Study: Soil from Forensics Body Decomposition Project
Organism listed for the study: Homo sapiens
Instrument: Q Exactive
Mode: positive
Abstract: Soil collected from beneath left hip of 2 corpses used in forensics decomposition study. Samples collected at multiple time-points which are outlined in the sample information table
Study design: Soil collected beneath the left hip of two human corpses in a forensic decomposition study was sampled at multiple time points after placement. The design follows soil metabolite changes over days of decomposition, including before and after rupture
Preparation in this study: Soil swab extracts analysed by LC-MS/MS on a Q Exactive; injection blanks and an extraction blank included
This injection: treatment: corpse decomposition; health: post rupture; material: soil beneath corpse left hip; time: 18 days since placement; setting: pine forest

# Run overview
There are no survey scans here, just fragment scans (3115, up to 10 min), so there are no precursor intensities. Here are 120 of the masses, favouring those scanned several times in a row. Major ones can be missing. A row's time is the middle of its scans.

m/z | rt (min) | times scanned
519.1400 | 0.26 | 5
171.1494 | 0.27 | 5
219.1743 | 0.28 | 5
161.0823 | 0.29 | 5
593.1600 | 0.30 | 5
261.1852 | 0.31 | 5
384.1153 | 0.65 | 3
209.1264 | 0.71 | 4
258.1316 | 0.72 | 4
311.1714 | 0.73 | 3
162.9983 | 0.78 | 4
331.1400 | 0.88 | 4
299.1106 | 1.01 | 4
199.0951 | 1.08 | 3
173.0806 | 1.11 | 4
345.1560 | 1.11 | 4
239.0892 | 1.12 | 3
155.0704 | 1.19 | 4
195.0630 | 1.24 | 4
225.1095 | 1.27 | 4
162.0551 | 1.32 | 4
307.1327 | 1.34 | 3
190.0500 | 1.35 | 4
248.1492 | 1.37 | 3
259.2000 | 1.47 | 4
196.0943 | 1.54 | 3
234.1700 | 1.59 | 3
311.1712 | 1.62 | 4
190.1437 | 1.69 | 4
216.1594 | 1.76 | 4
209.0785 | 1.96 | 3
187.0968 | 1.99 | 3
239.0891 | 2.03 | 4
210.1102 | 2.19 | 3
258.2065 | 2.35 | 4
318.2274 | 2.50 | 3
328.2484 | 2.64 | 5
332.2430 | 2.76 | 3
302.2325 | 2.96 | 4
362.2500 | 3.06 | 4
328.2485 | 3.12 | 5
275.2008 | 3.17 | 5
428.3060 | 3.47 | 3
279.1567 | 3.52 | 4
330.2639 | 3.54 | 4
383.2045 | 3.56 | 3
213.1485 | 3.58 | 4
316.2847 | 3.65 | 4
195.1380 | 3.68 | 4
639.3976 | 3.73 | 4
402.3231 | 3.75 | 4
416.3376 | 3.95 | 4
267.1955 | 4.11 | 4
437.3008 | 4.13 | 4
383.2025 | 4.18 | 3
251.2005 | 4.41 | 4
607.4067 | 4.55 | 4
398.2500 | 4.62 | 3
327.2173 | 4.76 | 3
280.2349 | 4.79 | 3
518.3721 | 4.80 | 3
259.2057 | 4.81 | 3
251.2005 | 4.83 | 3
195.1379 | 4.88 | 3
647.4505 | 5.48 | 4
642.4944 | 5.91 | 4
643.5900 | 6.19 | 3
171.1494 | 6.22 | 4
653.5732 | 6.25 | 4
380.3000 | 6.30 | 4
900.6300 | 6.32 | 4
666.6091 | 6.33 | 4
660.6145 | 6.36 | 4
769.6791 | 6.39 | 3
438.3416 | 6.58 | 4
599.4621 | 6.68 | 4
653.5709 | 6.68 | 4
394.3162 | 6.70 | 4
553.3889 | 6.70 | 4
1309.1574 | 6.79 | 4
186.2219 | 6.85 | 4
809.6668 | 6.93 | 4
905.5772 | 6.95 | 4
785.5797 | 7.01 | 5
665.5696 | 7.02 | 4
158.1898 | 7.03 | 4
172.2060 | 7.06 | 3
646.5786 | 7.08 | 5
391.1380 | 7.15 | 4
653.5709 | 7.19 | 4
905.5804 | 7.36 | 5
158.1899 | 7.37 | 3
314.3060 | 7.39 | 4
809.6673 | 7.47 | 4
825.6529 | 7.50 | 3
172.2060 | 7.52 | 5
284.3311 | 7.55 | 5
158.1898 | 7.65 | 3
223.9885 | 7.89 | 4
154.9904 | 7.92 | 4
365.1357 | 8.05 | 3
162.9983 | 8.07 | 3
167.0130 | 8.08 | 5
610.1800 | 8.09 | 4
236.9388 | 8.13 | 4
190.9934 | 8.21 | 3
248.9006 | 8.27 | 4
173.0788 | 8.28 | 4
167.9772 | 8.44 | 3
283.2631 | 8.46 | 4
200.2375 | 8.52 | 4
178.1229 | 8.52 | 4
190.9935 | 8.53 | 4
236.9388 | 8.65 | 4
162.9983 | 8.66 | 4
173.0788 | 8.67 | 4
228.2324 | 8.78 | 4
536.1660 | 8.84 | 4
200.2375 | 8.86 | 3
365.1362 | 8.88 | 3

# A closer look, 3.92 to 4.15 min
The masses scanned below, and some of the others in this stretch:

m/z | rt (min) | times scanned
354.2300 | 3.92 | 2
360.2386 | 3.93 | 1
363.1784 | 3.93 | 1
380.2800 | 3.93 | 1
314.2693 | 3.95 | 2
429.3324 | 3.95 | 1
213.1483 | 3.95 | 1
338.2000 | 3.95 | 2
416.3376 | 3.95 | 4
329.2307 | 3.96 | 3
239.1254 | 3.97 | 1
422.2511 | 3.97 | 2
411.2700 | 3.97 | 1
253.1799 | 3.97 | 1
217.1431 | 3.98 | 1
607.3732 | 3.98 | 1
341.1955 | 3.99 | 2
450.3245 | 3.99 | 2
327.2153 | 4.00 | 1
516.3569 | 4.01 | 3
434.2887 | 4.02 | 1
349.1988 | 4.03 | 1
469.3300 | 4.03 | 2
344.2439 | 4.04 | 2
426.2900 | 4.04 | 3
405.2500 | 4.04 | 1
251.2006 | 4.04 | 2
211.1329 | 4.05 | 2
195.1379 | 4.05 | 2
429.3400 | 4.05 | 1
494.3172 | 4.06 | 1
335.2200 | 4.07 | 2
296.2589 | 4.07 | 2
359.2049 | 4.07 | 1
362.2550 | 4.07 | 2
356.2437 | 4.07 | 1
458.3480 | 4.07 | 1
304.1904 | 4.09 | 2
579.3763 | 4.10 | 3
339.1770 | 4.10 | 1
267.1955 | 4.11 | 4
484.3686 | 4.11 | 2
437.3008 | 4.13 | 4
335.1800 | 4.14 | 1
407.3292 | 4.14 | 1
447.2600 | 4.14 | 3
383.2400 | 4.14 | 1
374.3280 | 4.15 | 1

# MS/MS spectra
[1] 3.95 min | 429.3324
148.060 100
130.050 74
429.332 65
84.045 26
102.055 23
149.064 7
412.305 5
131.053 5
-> A weak lead: FA 18:1 amide of glutamic acid, C23H41NO5, [M+NH4]+. (p = 0.62).
Fragment ions:
429.332 C23H45N2O5+ precursor
412.305 C23H42NO5+ (loss of NH3)
148.060 C5H10NO4+
130.050 C5H8NO3+
102.055 C4H8NO2+
84.045 C4H6NO+

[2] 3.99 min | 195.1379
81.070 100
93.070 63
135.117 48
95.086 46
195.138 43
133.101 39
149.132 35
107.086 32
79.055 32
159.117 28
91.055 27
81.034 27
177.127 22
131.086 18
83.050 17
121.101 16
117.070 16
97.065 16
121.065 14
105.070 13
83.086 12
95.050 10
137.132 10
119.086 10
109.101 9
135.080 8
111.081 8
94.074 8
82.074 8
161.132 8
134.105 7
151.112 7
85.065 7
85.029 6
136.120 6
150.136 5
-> Composition C12H19O2+; not identified further. (p = 1.00).
Fragment ions:
195.138 C12H19O2+ precursor
177.127 C12H17O+ (loss of H2O)
159.117 C12H15+ (loss of 2 H2O)
151.112 C10H15O+ (loss of C2H4O)
149.132 C11H17+ (loss of CH2O2)
137.132 C10H17+ (loss of C2H2O2)
135.080 C9H11O+ (loss of C3H8O)
131.086 C10H11+
121.065 C8H9O+ (loss of C4H10O)
119.086 C9H11+ (loss of C3H8O2)
117.070 C9H9+
111.081 C7H11O+ (loss of C5H8O)
109.101 C8H13+ (loss of C4H6O2)
107.086 C8H11+ (loss of C4H8O2)
105.070 C8H9+ (loss of C4H10O2)
97.065 C6H9O+ (loss of C6H10O)
95.086 C7H11+ (loss of C5H8O2)
95.050 C6H7O+ (loss of C6H12O)
93.070 C7H9+ (loss of C5H10O2)
91.055 C7H7+ (loss of C5H12O2)
85.065 C5H9O+ (loss of C7H10O)
85.029 C4H5O2+ (loss of C8H14)
83.086 C6H11+ (loss of C6H8O2)
83.050 C5H7O+ (loss of C7H12O)
81.070 C6H9+ (loss of C6H10O2)
81.034 C5H5O+ (loss of C7H14O)
79.055 C6H7+ (loss of C6H12O2)

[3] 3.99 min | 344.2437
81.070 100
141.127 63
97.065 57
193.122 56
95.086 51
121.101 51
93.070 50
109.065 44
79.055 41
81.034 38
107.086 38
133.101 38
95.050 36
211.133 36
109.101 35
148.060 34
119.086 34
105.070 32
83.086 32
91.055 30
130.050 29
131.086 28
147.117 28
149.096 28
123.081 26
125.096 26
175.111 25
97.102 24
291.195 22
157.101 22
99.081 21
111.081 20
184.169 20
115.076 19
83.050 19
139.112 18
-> Ion formula probably C18H34NO5+. (p = 0.59).
Fragment ions:
291.195 C18H27O3+ (loss of 2 H2O + NH3)
211.133 C12H19O3+ (loss of C6H15NO2)
184.169 C11H22NO+ (loss of C7H12O4)
175.111 C12H15O+
157.101 C12H13+
149.096 C10H13O+
147.117 C11H15+
141.127 C9H17O+
139.112 C9H15O+
131.086 C10H11+
123.081 C8H11O+
119.086 C9H11+
115.076 C6H11O2+
111.081 C7H11O+
109.101 C8H13+
109.065 C7H9O+
107.086 C8H11+
105.070 C8H9+
99.081 C6H11O+
97.102 C7H13+
97.065 C6H9O+
95.086 C7H11+
95.050 C6H7O+
93.070 C7H9+
91.055 C7H7+
83.086 C6H11+
83.050 C5H7O+
81.070 C6H9+
81.034 C5H5O+
79.055 C6H7+

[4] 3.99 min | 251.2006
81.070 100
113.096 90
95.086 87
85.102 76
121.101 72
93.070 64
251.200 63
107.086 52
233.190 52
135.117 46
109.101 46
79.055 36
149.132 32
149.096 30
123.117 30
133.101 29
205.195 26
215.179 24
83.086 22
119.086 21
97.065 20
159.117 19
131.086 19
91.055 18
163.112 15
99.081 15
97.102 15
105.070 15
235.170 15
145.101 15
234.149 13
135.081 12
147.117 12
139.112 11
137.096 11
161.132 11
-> Composition C16H27O2+; not identified further. (p = 1.00).
Fragment ions:
251.200 C16H27O2+ precursor
235.170 C15H23O2+ (loss of CH4)
233.190 C16H25O+ (loss of H2O)
215.179 C16H23+ (loss of 2 H2O)
205.195 C15H25+ (loss of CH2O2)
163.112 C11H15O+ (loss of C5H12O)
161.132 C12H17+ (loss of C4H10O2)
149.132 C11H17+ (loss of C5H10O2)
149.096 C10H13O+ (loss of C6H14O)
147.117 C11H15+ (loss of C5H12O2)
139.112 C9H15O+ (loss of C7H12O)
137.096 C9H13O+ (loss of C7H14O)
135.081 C9H11O+ (loss of C7H16O)
131.086 C10H11+
123.117 C9H15+ (loss of C7H12O2)
119.086 C9H11+ (loss of C7H16O2)
113.096 C7H13O+ (loss of C9H14O)
109.101 C8H13+ (loss of C8H14O2)
107.086 C8H11+ (loss of C8H16O2)
105.070 C8H9+ (loss of C8H18O2)
99.081 C6H11O+ (loss of C10H16O)
97.102 C7H13+ (loss of C9H14O2)
97.065 C6H9O+ (loss of C10H18O)
95.086 C7H11+ (loss of C9H16O2)
93.070 C7H9+ (loss of C9H18O2)
91.055 C7H7+ (loss of C9H20O2)
85.102 C6H13+ (loss of C10H14O2)
83.086 C6H11+ (loss of C10H16O2)
81.070 C6H9+ (loss of C10H18O2)
79.055 C6H7+ (loss of C10H20O2)

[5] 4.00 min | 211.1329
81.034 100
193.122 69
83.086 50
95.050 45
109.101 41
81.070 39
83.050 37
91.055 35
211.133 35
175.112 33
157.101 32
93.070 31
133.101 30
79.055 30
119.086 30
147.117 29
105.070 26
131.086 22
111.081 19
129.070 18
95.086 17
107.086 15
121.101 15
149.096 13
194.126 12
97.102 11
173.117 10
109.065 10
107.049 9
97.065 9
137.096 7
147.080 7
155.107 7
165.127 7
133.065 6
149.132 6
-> Level 3: related to the [M+H-H2O]+ ion of Brassylic acid, O=C(O)CCCCCCCCCCCC(=O)O, with -CH4 (-16.0313 Da). Ion formula C12H19O3+. The scaffold is a hypothesis.
Fragment ions:
211.133 C12H19O3+ precursor
193.122 C12H17O2+ (loss of H2O)
175.112 C12H15O+ (loss of 2 H2O)
165.127 C11H17O+ (loss of CH2O2)
157.101 C12H13+ (loss of 3 H2O)
149.132 C11H17+ (loss of CH2O3)
147.117 C11H15+ (loss of CH2O2 + H2O)
131.086 C10H11+
129.070 C10H9+
119.086 C9H11+ (loss of C3H8O3)
111.081 C7H11O+ (loss of C5H8O2)
109.101 C8H13+ (loss of C4H6O3)
109.065 C7H9O+ (loss of C5H10O2)
107.086 C8H11+ (loss of C4H8O3)
105.070 C8H9+ (loss of C4H10O3)
97.102 C7H13+ (loss of C5H6O3)
97.065 C6H9O+ (loss of C6H10O2)
95.086 C7H11+ (loss of C5H8O3)
95.050 C6H7O+ (loss of C6H12O2)
93.070 C7H9+ (loss of C5H10O3)
91.055 C7H7+ (loss of C5H12O3)
83.086 C6H11+ (loss of C6H8O3)
83.050 C5H7O+ (loss of C7H12O2)
81.070 C6H9+ (loss of C6H10O3)
81.034 C5H5O+ (loss of C7H14O2)
79.055 C6H7+ (loss of C6H12O3)

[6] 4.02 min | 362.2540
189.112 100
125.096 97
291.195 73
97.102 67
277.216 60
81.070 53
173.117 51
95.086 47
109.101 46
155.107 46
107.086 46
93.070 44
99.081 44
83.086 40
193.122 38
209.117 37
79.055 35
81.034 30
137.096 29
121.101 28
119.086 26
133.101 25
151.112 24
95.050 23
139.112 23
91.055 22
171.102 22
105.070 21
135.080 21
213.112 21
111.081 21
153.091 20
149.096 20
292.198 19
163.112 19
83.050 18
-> Composition C18H36NO6+; not identified further. (p = 1.00).
Fragment ions:
291.195 C18H27O3+
193.122 C12H17O2+
189.112 C9H17O4+ (loss of C9H19NO2)
173.117 C9H17O3+ (loss of C9H19NO3)
171.102 C9H15O3+ (loss of C9H21NO3)
163.112 C11H15O+
155.107 C9H15O2+
153.091 C9H13O2+
151.112 C10H15O+
149.096 C10H13O+
139.112 C9H15O+
137.096 C9H13O+
135.080 C9H11O+
119.086 C9H11+
111.081 C7H11O+
109.101 C8H13+
107.086 C8H11+
105.070 C8H9+
99.081 C6H11O+
97.102 C7H13+
95.086 C7H11+
95.050 C6H7O+
93.070 C7H9+
91.055 C7H7+
83.086 C6H11+
83.050 C5H7O+
81.070 C6H9+
81.034 C5H5O+
79.055 C6H7+

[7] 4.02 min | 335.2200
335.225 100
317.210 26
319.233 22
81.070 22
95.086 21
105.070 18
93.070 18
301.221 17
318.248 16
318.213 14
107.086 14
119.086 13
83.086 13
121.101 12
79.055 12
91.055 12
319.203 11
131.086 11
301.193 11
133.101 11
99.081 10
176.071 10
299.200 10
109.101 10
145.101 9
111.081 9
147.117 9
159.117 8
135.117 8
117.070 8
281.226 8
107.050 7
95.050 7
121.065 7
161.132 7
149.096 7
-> Neutral losses: H2O to 317.210, 2 H2O to 299.200. By mass alone: 161.132 C12H17+, 159.117 C12H15+, 149.096 C10H13O+, 147.117 C11H15+, 145.101 C11H13+, 131.086 C10H11+, 121.065 C8H9O+, 119.086 C9H11+, 117.070 C9H9+, 111.081 C7H11O+, 109.101 C8H13+, 107.086 C8H11+, 107.050 C7H7O+, 105.070 C8H9+, 99.081 C6H11O+, 95.086 C7H11+, 95.050 C6H7O+, 93.070 C7H9+, 91.055 C7H7+, 83.086 C6H11+, 81.070 C6H9+, 79.055 C6H7+. No formula scored well. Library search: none.

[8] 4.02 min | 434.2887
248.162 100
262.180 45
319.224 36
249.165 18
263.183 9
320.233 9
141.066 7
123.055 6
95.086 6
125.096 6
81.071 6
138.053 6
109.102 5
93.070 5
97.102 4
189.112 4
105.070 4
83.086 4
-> Comes out with scan 1, and together they fit one molecule, C23H41NO5, as [M+NH4]+ there and [M+Na]+ here. Going by this scan only: By mass alone: 141.066 C6H9N2O2+, 123.055 C6H7N2O+, 95.086 C7H11+, 81.071 C6H9+. No formula scored well. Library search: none.

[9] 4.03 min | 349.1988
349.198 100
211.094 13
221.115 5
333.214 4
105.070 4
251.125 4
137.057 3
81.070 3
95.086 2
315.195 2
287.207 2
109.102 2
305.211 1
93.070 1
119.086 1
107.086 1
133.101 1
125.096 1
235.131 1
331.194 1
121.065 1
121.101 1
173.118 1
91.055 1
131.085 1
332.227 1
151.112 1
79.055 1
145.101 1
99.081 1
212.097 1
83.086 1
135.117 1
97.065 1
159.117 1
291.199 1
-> C18H30NaO5+; most likely C18H30O5 as [M+Na]+. No structure assigned. (p = 0.95).
Fragment ions:
349.198 C18H30NaO5+ precursor
251.125 C12H20NaO4+ (loss of C6H10O)
235.131 C12H20NaO3+ (loss of C6H10O2)
221.115 C11H18NaO3+ (loss of C7H12O2)
211.094 C9H16NaO4+ (loss of C9H14O)
173.118 C9H17O3+ (loss of C9H13NaO2)
159.117 C12H15+
151.112 C10H15O+ (loss of C8H15NaO4)
145.101 C11H13+
137.057 C6H10NaO2+
131.085 C10H11+
121.065 C8H9O+
119.086 C9H11+
109.102 C8H13+
107.086 C8H11+
105.070 C8H9+
99.081 C6H11O+
97.065 C6H9O+
95.086 C7H11+
93.070 C7H9+
91.055 C7H7+
83.086 C6H11+
81.070 C6H9+
79.055 C6H7+

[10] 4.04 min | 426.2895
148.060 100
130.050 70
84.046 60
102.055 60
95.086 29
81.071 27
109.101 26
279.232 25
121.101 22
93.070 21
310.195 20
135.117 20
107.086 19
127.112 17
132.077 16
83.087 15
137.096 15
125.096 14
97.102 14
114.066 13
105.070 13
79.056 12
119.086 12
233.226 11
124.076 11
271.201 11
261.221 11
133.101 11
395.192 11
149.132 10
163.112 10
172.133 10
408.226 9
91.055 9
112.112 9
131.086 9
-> By mass alone: 149.132 C11H17+, 137.096 C9H13O+, 131.086 C10H11+, 130.050 C5H8NO3+, 127.112 C8H15O+, 124.076 C7H10NO+, 119.086 C9H11+, 114.066 C4H8N3O+, 112.112 C7H14N+, 109.101 C8H13+, 107.086 C8H11+, 105.070 C8H9+, 102.055 C4H8NO2+, 97.102 C7H13+, 95.086 C7H11+, 93.070 C7H9+, 91.055 C7H7+. No formula scored well. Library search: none.

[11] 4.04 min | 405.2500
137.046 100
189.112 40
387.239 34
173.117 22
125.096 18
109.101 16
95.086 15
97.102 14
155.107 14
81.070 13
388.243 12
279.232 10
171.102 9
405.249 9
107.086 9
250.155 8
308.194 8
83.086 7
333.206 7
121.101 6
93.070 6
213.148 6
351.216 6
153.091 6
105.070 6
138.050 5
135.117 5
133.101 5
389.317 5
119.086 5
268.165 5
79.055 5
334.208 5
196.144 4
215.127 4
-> Ranked ion formulas (unconfirmed): C21H33N4O4+ 0.59. The first would be C21H32N4O4 as [M+H]+. If C21H33N4O4+: peaks explained: 387.239 C21H31N4O3+, 279.232 C18H31O2+, 268.165 C13H22N3O3+, 250.155 C13H20N3O2+, 213.148 C12H21O3+, 196.144 C10H18N3O+, 189.112 C9H17O4+, 173.117 C9H17O3+, 171.102 C9H15O3+, 155.107 C9H15O2+, 153.091 C9H13O2+, 137.046 C5H5N4O+, 119.086 C9H11+, 109.101 C8H13+, 107.086 C8H11+, 105.070 C8H9+, 97.102 C7H13+, 95.086 C7H11+, 93.070 C7H9+, 83.086 C6H11+, 81.070 C6H9+, 79.055 C6H7+. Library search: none.

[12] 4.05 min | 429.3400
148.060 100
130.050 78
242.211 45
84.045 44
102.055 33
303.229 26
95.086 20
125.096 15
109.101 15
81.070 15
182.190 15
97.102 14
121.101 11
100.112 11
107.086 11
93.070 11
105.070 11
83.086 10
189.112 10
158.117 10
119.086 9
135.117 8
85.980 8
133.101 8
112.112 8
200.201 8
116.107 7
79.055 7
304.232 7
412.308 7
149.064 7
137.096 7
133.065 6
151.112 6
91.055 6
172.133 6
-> By mass alone: 137.096 C9H13O+, 130.050 C5H8NO3+, 119.086 C9H11+, 116.107 C6H14NO+, 112.112 C7H14N+, 109.101 C8H13+, 107.086 C8H11+, 105.070 C8H9+, 102.055 C4H8NO2+, 100.112 C6H14N+, 97.102 C7H13+, 95.086 C7H11+, 93.070 C7H9+, 91.055 C7H7+, 84.045 C4H6NO+, 83.086 C6H11+, 81.070 C6H9+, 79.055 C6H7+. No formula scored well. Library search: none.

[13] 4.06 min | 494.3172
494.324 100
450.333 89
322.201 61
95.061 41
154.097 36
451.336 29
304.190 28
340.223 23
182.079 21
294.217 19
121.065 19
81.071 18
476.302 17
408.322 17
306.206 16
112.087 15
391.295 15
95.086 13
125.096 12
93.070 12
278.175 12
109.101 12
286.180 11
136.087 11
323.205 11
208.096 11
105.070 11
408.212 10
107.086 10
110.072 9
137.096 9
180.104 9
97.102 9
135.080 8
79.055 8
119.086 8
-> By mass alone: 154.097 C7H12N3O+, 137.096 C9H13O+, 136.087 C7H10N3+, 135.080 C9H11O+, 121.065 C8H9O+, 119.086 C9H11+, 112.087 C5H10N3+, 110.072 C5H8N3+, 109.101 C8H13+, 107.086 C8H11+, 105.070 C8H9+, 97.102 C7H13+, 95.086 C7H11+, 95.061 C5H7N2+, 93.070 C7H9+, 81.071 C6H9+, 79.055 C6H7+. No formula scored well. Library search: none.

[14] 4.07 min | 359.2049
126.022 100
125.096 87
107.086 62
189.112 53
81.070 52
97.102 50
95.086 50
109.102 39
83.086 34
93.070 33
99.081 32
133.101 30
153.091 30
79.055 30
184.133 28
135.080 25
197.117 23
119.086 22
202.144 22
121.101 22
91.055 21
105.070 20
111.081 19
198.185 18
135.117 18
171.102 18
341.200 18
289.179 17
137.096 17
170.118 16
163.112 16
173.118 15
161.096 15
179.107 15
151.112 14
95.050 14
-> C18H31O7+; most likely C18H30O7 as [M+H]+. No structure assigned. (p = 0.91).
Candidates for C18H30O7 [M+H]+, with the chance of each:
0.16 9-[(8-carboxyoctanoyl)oxy]-9-oxononanoic acid, O=C(O)CCCCCCCC(=O)OC(=O)CCCCCCCC(=O)O
0.84 something else
Fragment ions:
197.117 C11H17O3+ (loss of C7H14O4)
189.112 C9H17O4+ (loss of C9H14O3)
179.107 C11H15O2+ (loss of C7H16O5)
173.118 C9H17O3+ (loss of C9H14O4)
171.102 C9H15O3+ (loss of C9H16O4)
163.112 C11H15O+ (loss of C7H16O6)
161.096 C11H13O+
153.091 C9H13O2+
151.112 C10H15O+
137.096 C9H13O+
135.080 C9H11O+
119.086 C9H11+
111.081 C7H11O+
109.102 C8H13+
107.086 C8H11+
105.070 C8H9+
99.081 C6H11O+
97.102 C7H13+
95.086 C7H11+
95.050 C6H7O+
93.070 C7H9+
91.055 C7H7+
83.086 C6H11+
81.070 C6H9+
79.055 C6H7+

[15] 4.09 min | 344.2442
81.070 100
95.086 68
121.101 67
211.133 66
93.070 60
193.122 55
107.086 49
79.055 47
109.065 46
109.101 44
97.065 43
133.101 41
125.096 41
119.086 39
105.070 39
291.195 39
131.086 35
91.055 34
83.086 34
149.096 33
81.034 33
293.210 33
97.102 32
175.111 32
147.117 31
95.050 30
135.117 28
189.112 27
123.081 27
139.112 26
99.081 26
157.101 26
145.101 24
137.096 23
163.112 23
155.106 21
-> C18H34NO5+; most likely C18H30O5 as [M+NH4]+. No structure assigned. (p = 0.91).
Fragment ions:
291.195 C18H27O3+ (loss of 2 H2O + NH3)
211.133 C12H19O3+ (loss of C6H15NO2)
189.112 C9H17O4+ (loss of C9H17NO)
175.111 C12H15O+
163.112 C11H15O+
157.101 C12H13+
155.106 C9H15O2+ (loss of C9H19NO3)
149.096 C10H13O+
147.117 C11H15+
145.101 C11H13+
139.112 C9H15O+
137.096 C9H13O+
131.086 C10H11+
123.081 C8H11O+
119.086 C9H11+
109.101 C8H13+
109.065 C7H9O+
107.086 C8H11+
105.070 C8H9+
99.081 C6H11O+
97.102 C7H13+
97.065 C6H9O+
95.086 C7H11+
95.050 C6H7O+
93.070 C7H9+
91.055 C7H7+
83.086 C6H11+
81.070 C6H9+
81.034 C5H5O+
79.055 C6H7+

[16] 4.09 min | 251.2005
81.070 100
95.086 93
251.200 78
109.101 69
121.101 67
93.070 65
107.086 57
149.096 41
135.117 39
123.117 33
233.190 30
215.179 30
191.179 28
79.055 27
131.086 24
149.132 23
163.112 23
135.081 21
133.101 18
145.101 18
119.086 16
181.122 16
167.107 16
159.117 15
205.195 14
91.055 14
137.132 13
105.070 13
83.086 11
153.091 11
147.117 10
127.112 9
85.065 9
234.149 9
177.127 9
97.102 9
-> Composition C16H27O2+; not identified further. (p = 1.00).
Fragment ions:
251.200 C16H27O2+ precursor
233.190 C16H25O+ (loss of H2O)
215.179 C16H23+ (loss of 2 H2O)
205.195 C15H25+ (loss of CH2O2)
191.179 C14H23+ (loss of C2H4O2)
181.122 C11H17O2+ (loss of C5H10)
177.127 C12H17O+ (loss of C4H10O)
167.107 C10H15O2+ (loss of C6H12)
163.112 C11H15O+ (loss of C5H12O)
153.091 C9H13O2+ (loss of C7H14)
149.132 C11H17+ (loss of C5H10O2)
149.096 C10H13O+ (loss of C6H14O)
147.117 C11H15+ (loss of C5H12O2)
137.132 C10H17+ (loss of C6H10O2)
135.081 C9H11O+ (loss of C7H16O)
131.086 C10H11+
127.112 C8H15O+ (loss of C8H12O)
123.117 C9H15+ (loss of C7H12O2)
119.086 C9H11+ (loss of C7H16O2)
109.101 C8H13+ (loss of C8H14O2)
107.086 C8H11+ (loss of C8H16O2)
105.070 C8H9+ (loss of C8H18O2)
97.102 C7H13+ (loss of C9H14O2)
95.086 C7H11+ (loss of C9H16O2)
93.070 C7H9+ (loss of C9H18O2)
91.055 C7H7+ (loss of C9H20O2)
85.065 C5H9O+ (loss of C11H18O)
83.086 C6H11+ (loss of C10H16O2)
81.070 C6H9+ (loss of C10H18O2)
79.055 C6H7+ (loss of C10H20O2)

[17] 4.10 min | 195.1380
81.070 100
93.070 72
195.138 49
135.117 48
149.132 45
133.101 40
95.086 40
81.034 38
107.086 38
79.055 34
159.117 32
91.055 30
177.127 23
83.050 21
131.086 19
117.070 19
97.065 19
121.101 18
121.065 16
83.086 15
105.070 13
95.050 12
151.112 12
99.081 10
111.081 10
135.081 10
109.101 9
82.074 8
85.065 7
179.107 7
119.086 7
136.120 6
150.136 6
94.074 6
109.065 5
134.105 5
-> Composition C12H19O2+; not identified further. (p = 1.00).
Fragment ions:
195.138 C12H19O2+ precursor
179.107 C11H15O2+ (loss of CH4)
177.127 C12H17O+ (loss of H2O)
159.117 C12H15+ (loss of 2 H2O)
151.112 C10H15O+ (loss of C2H4O)
149.132 C11H17+ (loss of CH2O2)
135.081 C9H11O+ (loss of C3H8O)
131.086 C10H11+
121.065 C8H9O+ (loss of C4H10O)
119.086 C9H11+ (loss of C3H8O2)
117.070 C9H9+
111.081 C7H11O+ (loss of C5H8O)
109.101 C8H13+ (loss of C4H6O2)
109.065 C7H9O+ (loss of C5H10O)
107.086 C8H11+ (loss of C4H8O2)
105.070 C8H9+ (loss of C4H10O2)
99.081 C6H11O+ (loss of C6H8O)
97.065 C6H9O+ (loss of C6H10O)
95.086 C7H11+ (loss of C5H8O2)
95.050 C6H7O+ (loss of C6H12O)
93.070 C7H9+ (loss of C5H10O2)
91.055 C7H7+ (loss of C5H12O2)
85.065 C5H9O+ (loss of C7H10O)
83.086 C6H11+ (loss of C6H8O2)
83.050 C5H7O+ (loss of C7H12O)
81.070 C6H9+ (loss of C6H10O2)
81.034 C5H5O+ (loss of C7H14O)
79.055 C6H7+ (loss of C6H12O2)

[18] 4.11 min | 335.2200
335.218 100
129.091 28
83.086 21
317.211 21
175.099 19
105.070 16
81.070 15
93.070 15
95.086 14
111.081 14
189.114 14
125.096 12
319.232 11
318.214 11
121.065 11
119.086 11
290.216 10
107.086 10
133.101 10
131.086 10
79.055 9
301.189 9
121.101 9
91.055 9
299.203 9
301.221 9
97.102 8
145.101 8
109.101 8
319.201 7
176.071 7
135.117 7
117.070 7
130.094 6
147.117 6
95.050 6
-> Neutral losses: H2O to 317.211. By mass alone: 147.117 C11H15+, 145.101 C11H13+, 131.086 C10H11+, 129.091 C7H13O2+, 121.065 C8H9O+, 119.086 C9H11+, 117.070 C9H9+, 111.081 C7H11O+, 109.101 C8H13+, 107.086 C8H11+, 105.070 C8H9+, 97.102 C7H13+, 95.086 C7H11+, 95.050 C6H7O+, 93.070 C7H9+, 91.055 C7H7+, 83.086 C6H11+, 81.070 C6H9+, 79.055 C6H7+. No formula scored well. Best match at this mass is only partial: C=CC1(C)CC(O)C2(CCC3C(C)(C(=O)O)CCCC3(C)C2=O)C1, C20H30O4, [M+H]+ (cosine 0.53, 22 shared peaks). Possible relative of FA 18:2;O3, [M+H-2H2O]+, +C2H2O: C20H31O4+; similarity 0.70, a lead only.

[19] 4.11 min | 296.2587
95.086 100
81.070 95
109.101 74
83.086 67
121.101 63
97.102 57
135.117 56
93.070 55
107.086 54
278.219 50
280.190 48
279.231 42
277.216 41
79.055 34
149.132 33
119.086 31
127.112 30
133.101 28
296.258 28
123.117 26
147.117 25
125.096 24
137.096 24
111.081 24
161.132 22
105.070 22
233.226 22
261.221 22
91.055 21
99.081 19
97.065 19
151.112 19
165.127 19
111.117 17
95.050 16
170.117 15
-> Ion formula probably C18H34NO2+. (p = 0.80).
Fragment ions:
296.258 C18H34NO2+ precursor
279.231 C18H31O2+ (loss of NH3)
261.221 C18H29O+ (loss of H2O + NH3)
233.226 C17H29+ (loss of CH5NO2)
170.117 C9H16NO2+ (loss of C9H18)
165.127 C11H17O+ (loss of C7H17NO)
161.132 C12H17+
151.112 C10H15O+ (loss of C8H19NO)
149.132 C11H17+ (loss of C7H17NO2)
147.117 C11H15+
137.096 C9H13O+ (loss of C9H21NO)
127.112 C8H15O+ (loss of C10H19NO)
123.117 C9H15+ (loss of C9H19NO2)
119.086 C9H11+
111.117 C8H15+ (loss of C10H19NO2)
111.081 C7H11O+ (loss of C11H23NO)
109.101 C8H13+ (loss of C10H21NO2)
107.086 C8H11+ (loss of C10H23NO2)
105.070 C8H9+
99.081 C6H11O+ (loss of C12H23NO)
97.102 C7H13+ (loss of C11H21NO2)
97.065 C6H9O+ (loss of C12H25NO)
95.086 C7H11+
95.050 C6H7O+
93.070 C7H9+
91.055 C7H7+
83.086 C6H11+
81.070 C6H9+
79.055 C6H7+

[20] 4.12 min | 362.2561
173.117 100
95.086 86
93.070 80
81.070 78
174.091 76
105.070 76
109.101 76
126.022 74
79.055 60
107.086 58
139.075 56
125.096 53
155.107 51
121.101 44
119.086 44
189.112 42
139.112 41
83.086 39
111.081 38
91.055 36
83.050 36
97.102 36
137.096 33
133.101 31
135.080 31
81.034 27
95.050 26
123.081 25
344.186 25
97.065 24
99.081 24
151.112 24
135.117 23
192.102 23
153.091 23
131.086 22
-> By mass alone: 137.096 C9H13O+, 135.080 C9H11O+, 131.086 C10H11+, 123.081 C8H11O+, 119.086 C9H11+, 111.081 C7H11O+, 109.101 C8H13+, 107.086 C8H11+, 105.070 C8H9+, 99.081 C6H11O+, 97.102 C7H13+, 97.065 C6H9O+, 95.086 C7H11+, 95.050 C6H7O+, 93.070 C7H9+, 91.055 C7H7+, 83.086 C6H11+, 83.050 C5H7O+, 81.070 C6H9+, 81.034 C5H5O+, 79.055 C6H7+. No formula scored well. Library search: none.

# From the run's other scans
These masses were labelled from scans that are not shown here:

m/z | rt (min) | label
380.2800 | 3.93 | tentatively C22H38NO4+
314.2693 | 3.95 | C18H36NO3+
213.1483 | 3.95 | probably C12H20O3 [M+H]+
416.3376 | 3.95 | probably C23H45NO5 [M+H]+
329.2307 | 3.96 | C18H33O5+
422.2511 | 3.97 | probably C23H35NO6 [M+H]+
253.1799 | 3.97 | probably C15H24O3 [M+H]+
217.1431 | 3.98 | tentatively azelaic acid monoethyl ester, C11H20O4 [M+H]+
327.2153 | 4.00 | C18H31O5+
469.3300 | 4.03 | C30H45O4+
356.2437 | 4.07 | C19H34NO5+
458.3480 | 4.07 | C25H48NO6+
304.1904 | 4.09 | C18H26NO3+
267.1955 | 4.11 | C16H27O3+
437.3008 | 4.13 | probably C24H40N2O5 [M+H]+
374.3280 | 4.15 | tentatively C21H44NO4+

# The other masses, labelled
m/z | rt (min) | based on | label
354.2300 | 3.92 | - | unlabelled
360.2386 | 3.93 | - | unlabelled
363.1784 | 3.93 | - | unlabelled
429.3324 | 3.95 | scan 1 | tentatively FA 18:1 amide of glutamic acid, C23H41NO5 [M+NH4]+
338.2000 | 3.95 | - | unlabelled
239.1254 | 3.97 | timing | probably [M+Na]+ of the molecule that gives 217.1431 (tentatively azelaic acid monoethyl ester)
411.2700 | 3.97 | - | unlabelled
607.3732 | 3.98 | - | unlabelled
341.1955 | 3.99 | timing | probably [M+H-H2O]+ of the molecule that gives 359.2049 (C18H30O7)
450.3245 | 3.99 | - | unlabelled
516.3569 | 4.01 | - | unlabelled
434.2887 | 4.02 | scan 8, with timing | probably [M+Na]+ of the molecule that gives 429.3324 (tentatively FA 18:1 amide of glutamic acid)
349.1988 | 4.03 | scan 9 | probably C18H30O5 [M+Na]+
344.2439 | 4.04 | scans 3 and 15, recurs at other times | probably C18H30O5 [M+NH4]+ (perhaps background, or a peak's tail)
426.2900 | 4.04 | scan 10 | unlabelled
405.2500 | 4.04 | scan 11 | unlabelled
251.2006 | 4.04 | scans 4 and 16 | C16H27O2+
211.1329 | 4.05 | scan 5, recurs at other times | C12H19O3+ (perhaps background, or a peak's tail)
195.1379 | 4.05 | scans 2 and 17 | C12H19O2+
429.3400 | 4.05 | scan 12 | unlabelled
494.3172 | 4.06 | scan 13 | unlabelled
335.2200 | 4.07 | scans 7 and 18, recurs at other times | unlabelled (perhaps background, or a peak's tail)
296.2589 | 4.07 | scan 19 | tentatively C18H34NO2+
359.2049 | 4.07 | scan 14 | probably C18H30O7 [M+H]+
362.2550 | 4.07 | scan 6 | C18H36NO6+
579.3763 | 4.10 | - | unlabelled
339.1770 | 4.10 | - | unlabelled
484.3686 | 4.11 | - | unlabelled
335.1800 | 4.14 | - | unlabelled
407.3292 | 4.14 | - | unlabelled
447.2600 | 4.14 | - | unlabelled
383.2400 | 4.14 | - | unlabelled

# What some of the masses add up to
- At 3.95 min, 2 masses probably come from one molecule, tentatively FA 18:1 amide of glutamic acid (C23H41NO5): 429.3324 [M+NH4]+ and 434.2887 [M+Na]+.
- At 3.98 min, 2 masses probably come from one molecule, tentatively azelaic acid monoethyl ester (C11H20O4): 217.1431 [M+H]+ and 239.1254 [M+Na]+.
- At 4.07 min, 2 masses probably come from one molecule, C18H30O7: 359.2049 [M+H]+ and 341.1955 [M+H-H2O]+.